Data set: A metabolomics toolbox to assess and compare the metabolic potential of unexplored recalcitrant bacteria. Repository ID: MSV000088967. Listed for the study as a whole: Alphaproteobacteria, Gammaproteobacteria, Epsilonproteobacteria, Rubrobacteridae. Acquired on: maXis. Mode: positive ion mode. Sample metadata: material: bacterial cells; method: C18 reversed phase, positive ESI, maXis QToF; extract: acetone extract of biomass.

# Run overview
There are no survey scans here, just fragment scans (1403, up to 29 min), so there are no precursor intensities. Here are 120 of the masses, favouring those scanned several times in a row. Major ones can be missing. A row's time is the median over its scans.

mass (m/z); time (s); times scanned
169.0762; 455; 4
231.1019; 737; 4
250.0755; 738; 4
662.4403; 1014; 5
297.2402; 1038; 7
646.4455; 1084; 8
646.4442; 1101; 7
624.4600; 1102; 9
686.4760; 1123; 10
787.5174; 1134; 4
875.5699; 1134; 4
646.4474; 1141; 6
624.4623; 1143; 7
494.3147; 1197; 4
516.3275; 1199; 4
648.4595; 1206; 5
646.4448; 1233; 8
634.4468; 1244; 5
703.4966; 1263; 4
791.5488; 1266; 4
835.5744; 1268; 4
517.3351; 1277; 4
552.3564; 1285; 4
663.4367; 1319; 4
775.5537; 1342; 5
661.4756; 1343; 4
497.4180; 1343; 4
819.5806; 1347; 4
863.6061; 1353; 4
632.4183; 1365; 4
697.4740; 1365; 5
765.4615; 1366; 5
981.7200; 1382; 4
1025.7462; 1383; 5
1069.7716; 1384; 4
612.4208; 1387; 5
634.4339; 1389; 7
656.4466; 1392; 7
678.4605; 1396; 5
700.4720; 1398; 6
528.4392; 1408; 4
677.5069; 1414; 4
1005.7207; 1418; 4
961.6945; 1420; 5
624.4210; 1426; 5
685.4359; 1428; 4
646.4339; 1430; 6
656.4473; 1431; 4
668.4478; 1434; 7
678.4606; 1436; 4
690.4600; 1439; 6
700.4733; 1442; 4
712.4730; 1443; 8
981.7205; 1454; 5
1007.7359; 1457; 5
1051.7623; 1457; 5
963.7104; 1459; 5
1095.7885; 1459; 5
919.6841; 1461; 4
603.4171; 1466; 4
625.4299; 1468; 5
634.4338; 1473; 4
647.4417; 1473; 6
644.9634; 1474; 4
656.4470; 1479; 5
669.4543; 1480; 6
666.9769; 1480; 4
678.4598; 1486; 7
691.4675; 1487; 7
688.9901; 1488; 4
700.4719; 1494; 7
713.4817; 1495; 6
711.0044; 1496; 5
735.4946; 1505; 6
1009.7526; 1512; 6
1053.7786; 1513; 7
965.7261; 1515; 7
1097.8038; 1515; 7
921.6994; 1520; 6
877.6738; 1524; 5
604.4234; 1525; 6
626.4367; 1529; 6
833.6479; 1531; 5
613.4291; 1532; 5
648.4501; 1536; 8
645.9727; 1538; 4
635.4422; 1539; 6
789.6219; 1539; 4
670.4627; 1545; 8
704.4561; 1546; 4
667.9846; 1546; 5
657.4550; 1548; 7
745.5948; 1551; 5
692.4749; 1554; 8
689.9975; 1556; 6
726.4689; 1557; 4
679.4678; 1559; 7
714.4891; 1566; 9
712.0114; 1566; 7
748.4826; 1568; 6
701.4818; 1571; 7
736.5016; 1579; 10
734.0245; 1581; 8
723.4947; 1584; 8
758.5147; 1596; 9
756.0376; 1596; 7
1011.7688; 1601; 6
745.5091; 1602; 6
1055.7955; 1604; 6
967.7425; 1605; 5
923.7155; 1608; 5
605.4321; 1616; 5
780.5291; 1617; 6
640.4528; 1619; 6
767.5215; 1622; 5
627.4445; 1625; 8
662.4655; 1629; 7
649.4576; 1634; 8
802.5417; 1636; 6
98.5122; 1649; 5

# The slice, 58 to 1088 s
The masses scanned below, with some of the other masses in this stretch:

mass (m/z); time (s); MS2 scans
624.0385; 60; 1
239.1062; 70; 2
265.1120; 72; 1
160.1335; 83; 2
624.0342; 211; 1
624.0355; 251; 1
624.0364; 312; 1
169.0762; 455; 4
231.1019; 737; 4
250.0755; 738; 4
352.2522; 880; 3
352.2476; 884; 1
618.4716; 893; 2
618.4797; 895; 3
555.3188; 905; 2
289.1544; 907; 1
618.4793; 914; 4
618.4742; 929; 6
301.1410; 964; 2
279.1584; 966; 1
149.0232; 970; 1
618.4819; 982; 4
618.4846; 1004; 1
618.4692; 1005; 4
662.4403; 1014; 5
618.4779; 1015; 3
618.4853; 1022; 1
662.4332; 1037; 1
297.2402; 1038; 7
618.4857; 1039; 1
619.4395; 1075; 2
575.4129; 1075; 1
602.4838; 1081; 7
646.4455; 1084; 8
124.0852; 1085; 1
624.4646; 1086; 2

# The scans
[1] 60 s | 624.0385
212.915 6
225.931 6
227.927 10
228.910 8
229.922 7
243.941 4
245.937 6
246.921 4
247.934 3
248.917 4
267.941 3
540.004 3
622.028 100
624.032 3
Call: Reads as inorganic or metal-containing ion. Confidence 0.80.

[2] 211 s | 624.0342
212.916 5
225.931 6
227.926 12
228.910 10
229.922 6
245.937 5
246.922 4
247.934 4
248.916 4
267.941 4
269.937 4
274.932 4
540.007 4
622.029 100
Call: Reads as inorganic or metal-containing ion. Confidence 0.80.

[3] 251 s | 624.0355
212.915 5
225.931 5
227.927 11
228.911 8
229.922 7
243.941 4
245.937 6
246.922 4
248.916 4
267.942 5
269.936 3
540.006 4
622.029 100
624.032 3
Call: Reads as inorganic or metal-containing ion. Confidence 0.80.

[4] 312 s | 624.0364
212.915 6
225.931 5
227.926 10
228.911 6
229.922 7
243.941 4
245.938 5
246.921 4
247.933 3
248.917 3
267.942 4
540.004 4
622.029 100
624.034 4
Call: Reads as inorganic or metal-containing ion. Confidence 0.80.

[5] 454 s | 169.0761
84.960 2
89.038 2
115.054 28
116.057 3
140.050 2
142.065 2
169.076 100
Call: [M+H]+ of C11H8N2; best candidate, uncertain: Norharman, c1ccc2c(c1)[nH]c1cnccc12. Confidence 0.59. Class: Indoles and derivatives.
Candidates for C11H8N2 [M+H]+, with the chance of each: Norharman, c1ccc2c(c1)[nH]c1cnccc12 (0.59); 5-Carboline, c1ccc2c(c1)[nH]c1ccncc12 (0.05); something else (0.36)

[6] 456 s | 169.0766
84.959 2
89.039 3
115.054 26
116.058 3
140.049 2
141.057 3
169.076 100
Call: [M+H]+ of C11H8N2; best candidate, uncertain: Norharman, c1ccc2c(c1)[nH]c1cnccc12. Confidence 0.59. Class: Indoles and derivatives.
Candidates for C11H8N2 [M+H]+, with the chance of each: Norharman, c1ccc2c(c1)[nH]c1cnccc12 (0.59); 5-Carboline, c1ccc2c(c1)[nH]c1ccncc12 (0.05); something else (0.36)

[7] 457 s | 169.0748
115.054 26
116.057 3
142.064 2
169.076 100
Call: [M+H]+ of C11H8N2; best candidate, uncertain: Norharman, c1ccc2c(c1)[nH]c1cnccc12. Confidence 0.53.
Candidates for C11H8N2 [M+H]+, with the chance of each: Norharman, c1ccc2c(c1)[nH]c1cnccc12 (0.53); 5-Carboline, c1ccc2c(c1)[nH]c1ccncc12 (0.04); something else (0.43)

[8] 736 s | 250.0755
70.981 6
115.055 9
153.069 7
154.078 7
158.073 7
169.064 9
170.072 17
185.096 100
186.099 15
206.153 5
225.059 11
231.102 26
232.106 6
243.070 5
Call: Probably not a sample metabolite as such: calcium adduct ion, CaC11H16NO3+. Confidence 0.57.

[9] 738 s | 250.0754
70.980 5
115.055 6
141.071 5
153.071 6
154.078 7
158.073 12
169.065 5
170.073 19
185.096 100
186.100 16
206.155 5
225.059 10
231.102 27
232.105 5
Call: Probably not a sample metabolite as such: calcium adduct ion, CaC11H16NO3+. Confidence 0.57.

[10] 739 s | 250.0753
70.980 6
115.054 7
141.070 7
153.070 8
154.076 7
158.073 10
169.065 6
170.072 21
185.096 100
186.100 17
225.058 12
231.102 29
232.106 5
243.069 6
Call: Probably not a sample metabolite as such: calcium adduct ion, CaC11H16NO3+. Confidence 0.57.

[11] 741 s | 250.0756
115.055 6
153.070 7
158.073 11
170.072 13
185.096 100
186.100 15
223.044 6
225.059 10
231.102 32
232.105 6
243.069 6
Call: Probably not a sample metabolite as such: calcium adduct ion, CaC11H16NO3+. Confidence 0.57.

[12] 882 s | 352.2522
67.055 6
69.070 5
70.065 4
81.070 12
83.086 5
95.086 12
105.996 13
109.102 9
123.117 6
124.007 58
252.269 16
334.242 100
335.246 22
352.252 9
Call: Assigned ions: 334.242 C17H36NO3S+, 252.269 C17H34N+, 124.007 C2H6NO3S+, 105.996 C2H4NO2S+, 95.086 C7H11+, 81.070 C6H9+. Likely formula C17H37NO4S ([M+H]+, ion C17H38NO4S+). Confidence 0.98. Class: Organic sulfonic acids and derivatives.

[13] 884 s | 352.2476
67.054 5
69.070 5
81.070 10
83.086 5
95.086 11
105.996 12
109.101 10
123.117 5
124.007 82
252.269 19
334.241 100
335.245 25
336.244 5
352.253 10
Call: Fragments with one fitting formula: 109.101 C8H13+, 95.086 C7H11+, 83.086 C6H11+, 81.070 C6H9+, 67.054 C5H7+. No formula scored well. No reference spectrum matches.

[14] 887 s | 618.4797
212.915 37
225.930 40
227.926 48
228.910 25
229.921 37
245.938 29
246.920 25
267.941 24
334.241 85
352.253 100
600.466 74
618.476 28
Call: Tentative composition C34H68NO6S+. This scan alone may not settle the call.

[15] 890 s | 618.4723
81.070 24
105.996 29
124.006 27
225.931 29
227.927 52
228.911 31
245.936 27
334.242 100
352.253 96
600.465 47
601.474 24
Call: [M+H]+ of C34H67NO6S; a weak lead is CCCCCCCCC=CCCCCC(O)C(=O)NC(CS(=O)(=O)O)C(O)CCCCCCCCCCCCCCC or something close to it. This scan alone may not settle the call. Confidence 0.60.

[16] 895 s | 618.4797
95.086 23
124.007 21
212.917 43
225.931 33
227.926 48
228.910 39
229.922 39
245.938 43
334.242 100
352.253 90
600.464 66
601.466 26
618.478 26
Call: [M+H]+ of C34H67NO6S; a weak lead is CCCCCCCCC=CCCCCC(O)C(=O)NC(CS(=O)(=O)O)C(O)CCCCCCCCCCCCCCC or something close to it. Confidence 0.70. Class: Fatty Acyls. This scan alone may not settle the call.

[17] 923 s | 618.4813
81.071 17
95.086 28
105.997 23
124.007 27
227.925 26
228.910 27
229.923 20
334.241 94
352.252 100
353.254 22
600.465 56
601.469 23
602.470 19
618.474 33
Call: Tentative composition C34H68NO6S+. Confidence 0.65.

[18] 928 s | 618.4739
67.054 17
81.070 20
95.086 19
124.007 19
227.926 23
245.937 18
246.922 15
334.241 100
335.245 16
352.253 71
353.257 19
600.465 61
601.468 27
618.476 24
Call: Losses from the precursor: H2O to 600.465. [M+H]+ of C34H67NO6S; probably CCCCCCCCC=CCCCCC(O)C(=O)NC(CS(=O)(=O)O)C(O)CCCCCCCCCCCCCCC or a near isomer. Confidence 0.75. Class: Fatty Acyls.

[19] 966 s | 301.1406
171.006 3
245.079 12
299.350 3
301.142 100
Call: Losses from the precursor: C4H8 to 245.079. [M+Na]+ of C16H22O4; a weak lead is Dibutyl phthalate, CCCCOC(=O)c1ccccc1C(=O)OCCCC or something close to it. Confidence 0.65. Class: Benzene and substituted derivatives.

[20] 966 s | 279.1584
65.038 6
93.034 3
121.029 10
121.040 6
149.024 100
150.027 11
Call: Elutes with scan 19, and together they fit one molecule, C16H22O4, as [M+Na]+ there and [M+H]+ here. That would make the ion C16H23O4+.

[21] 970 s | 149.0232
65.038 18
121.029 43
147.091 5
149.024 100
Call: Assigned ions: 121.029 C7H5O2+, 65.038 C5H5+. The ion is C8H5O3+. Confidence 1.00.

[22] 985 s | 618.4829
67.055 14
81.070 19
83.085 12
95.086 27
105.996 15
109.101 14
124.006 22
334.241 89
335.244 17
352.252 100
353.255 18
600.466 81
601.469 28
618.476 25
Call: Fragments with one fitting formula: 109.101 C8H13+, 95.086 C7H11+, 83.085 C6H11+, 81.070 C6H9+, 67.055 C5H7+. No formula scored well. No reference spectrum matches.

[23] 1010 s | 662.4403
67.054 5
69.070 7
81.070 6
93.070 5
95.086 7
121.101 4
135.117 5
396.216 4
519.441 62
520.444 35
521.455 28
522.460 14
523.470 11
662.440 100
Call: Fragments with one fitting formula: 135.117 C10H15+, 95.086 C7H11+, 93.070 C7H9+, 81.070 C6H9+, 69.070 C5H9+. Tentative formulas, best first: C34H65NO9P+ 0.34. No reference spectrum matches.

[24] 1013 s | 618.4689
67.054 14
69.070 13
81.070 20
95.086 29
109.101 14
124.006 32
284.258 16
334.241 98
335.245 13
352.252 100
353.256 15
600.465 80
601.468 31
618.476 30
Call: Fragments with one fitting formula: 109.101 C8H13+, 95.086 C7H11+, 81.070 C6H9+, 69.070 C5H9+, 67.054 C5H7+. No formula scored well. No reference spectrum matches.

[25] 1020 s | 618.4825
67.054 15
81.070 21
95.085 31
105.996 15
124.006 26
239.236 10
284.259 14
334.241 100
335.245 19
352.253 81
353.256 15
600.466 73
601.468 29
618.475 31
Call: Fragments with one fitting formula: 95.085 C7H11+, 81.070 C6H9+, 67.054 C5H7+. No formula scored well. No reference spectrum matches.

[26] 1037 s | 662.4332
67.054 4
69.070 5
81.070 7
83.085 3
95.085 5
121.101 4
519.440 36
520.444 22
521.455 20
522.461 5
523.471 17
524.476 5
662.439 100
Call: Fragments with one fitting formula: 121.101 C9H13+, 95.085 C7H11+, 81.070 C6H9+, 69.070 C5H9+, 67.054 C5H7+. No formula scored well. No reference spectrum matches.

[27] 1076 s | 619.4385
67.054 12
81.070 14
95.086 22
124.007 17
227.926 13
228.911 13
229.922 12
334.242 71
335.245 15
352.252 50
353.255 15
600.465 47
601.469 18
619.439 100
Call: Fragments with one fitting formula: 95.086 C7H11+, 81.070 C6H9+, 67.054 C5H7+. No formula scored well. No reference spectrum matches.

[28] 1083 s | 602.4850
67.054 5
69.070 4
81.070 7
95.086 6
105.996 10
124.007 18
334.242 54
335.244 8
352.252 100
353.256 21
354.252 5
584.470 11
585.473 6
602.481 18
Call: Fragments with one fitting formula: 95.086 C7H11+, 81.070 C6H9+. No formula scored well. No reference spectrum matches.

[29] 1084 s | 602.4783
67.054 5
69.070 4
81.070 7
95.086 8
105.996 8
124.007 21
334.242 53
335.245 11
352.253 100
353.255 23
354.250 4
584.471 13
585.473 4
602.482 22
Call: Losses from the precursor: H2O to 584.471. Fragments with one fitting formula: 95.086 C7H11+, 81.070 C6H9+, 67.054 C5H7+. No formula scored well. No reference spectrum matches.

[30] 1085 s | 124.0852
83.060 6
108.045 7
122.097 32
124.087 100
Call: Likely formula C6H9N3 ([M+H]+, ion C6H10N3+).

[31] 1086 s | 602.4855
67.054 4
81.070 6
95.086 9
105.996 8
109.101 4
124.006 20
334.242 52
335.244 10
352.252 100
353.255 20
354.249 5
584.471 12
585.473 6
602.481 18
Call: Fragments with one fitting formula: 95.086 C7H11+, 81.070 C6H9+. No formula scored well. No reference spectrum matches.

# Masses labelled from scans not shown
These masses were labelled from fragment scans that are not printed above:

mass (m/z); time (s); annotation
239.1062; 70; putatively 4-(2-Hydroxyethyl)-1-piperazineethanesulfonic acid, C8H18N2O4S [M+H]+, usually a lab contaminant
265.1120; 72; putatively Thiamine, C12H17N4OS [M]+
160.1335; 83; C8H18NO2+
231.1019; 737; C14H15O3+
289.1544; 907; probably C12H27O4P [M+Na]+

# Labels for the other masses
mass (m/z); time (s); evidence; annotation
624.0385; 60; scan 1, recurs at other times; probably an inorganic or metal-containing ion (perhaps background, or a peak's tail)
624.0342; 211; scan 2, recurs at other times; probably an inorganic or metal-containing ion (perhaps background, or a peak's tail)
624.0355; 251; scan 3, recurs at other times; probably an inorganic or metal-containing ion (perhaps background, or a peak's tail)
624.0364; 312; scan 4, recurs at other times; probably an inorganic or metal-containing ion (perhaps background, or a peak's tail)
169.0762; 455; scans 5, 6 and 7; tentatively Norharman, C11H8N2 [M+H]+
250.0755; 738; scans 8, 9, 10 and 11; probably a calcium adduct ion
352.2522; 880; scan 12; probably C17H37NO4S [M+H]+
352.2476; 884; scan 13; unknown
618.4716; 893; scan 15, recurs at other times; tentatively CCCCCCCCC=CCCCCC(O)C(=O)NC(CS(=O)(=O)O)C(O)CCCCCCCCCCCCCCC or an isomer, C34H67NO6S [M+H]+ (perhaps background, or a peak's tail)
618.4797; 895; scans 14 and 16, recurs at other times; tentatively CCCCCCCCC=CCCCCC(O)C(=O)NC(CS(=O)(=O)O)C(O)CCCCCCCCCCCCCCC or an isomer, C34H67NO6S [M+H]+ (perhaps background, or a peak's tail)
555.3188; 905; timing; probably [2M+Na]+ of the molecule that gives 289.1544 (C12H27O4P)
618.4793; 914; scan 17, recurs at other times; tentatively C34H68NO6S+ (perhaps background, or a peak's tail)
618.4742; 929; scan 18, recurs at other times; likely CCCCCCCCC=CCCCCC(O)C(=O)NC(CS(=O)(=O)O)C(O)CCCCCCCCCCCCCCC or an isomer, C34H67NO6S [M+H]+ (perhaps background, or a peak's tail)
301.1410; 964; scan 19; tentatively Dibutyl phthalate or an isomer, C16H22O4 [M+Na]+, usually a lab contaminant
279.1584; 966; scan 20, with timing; probably [M+H]+ of the molecule that gives 301.1410 (tentatively Dibutyl phthalate or an isomer), usually a lab contaminant
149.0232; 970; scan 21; C8H5O3+
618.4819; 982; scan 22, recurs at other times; unknown (perhaps background, or a peak's tail)
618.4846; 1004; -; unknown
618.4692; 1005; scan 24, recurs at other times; unknown (perhaps background, or a peak's tail)
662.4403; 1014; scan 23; unknown
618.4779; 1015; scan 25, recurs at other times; unknown (perhaps background, or a peak's tail)
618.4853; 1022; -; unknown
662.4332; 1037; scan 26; unknown
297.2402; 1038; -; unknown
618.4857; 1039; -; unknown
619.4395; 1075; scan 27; unknown
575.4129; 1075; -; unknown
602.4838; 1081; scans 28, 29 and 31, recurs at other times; unknown (perhaps background, or a peak's tail)
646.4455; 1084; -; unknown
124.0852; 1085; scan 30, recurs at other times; probably C6H9N3 [M+H]+ (perhaps background, or a peak's tail)
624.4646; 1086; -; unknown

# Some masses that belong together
- At 907 s, 2 masses probably come from one molecule, C12H27O4P: 289.1544 [M+Na]+ and 555.3188 [2M+Na]+.
- At 964 s, 2 masses probably come from one molecule, tentatively Dibutyl phthalate or an isomer (C16H22O4), usually a lab contaminant: 301.1410 [M+Na]+ and 279.1584 [M+H]+.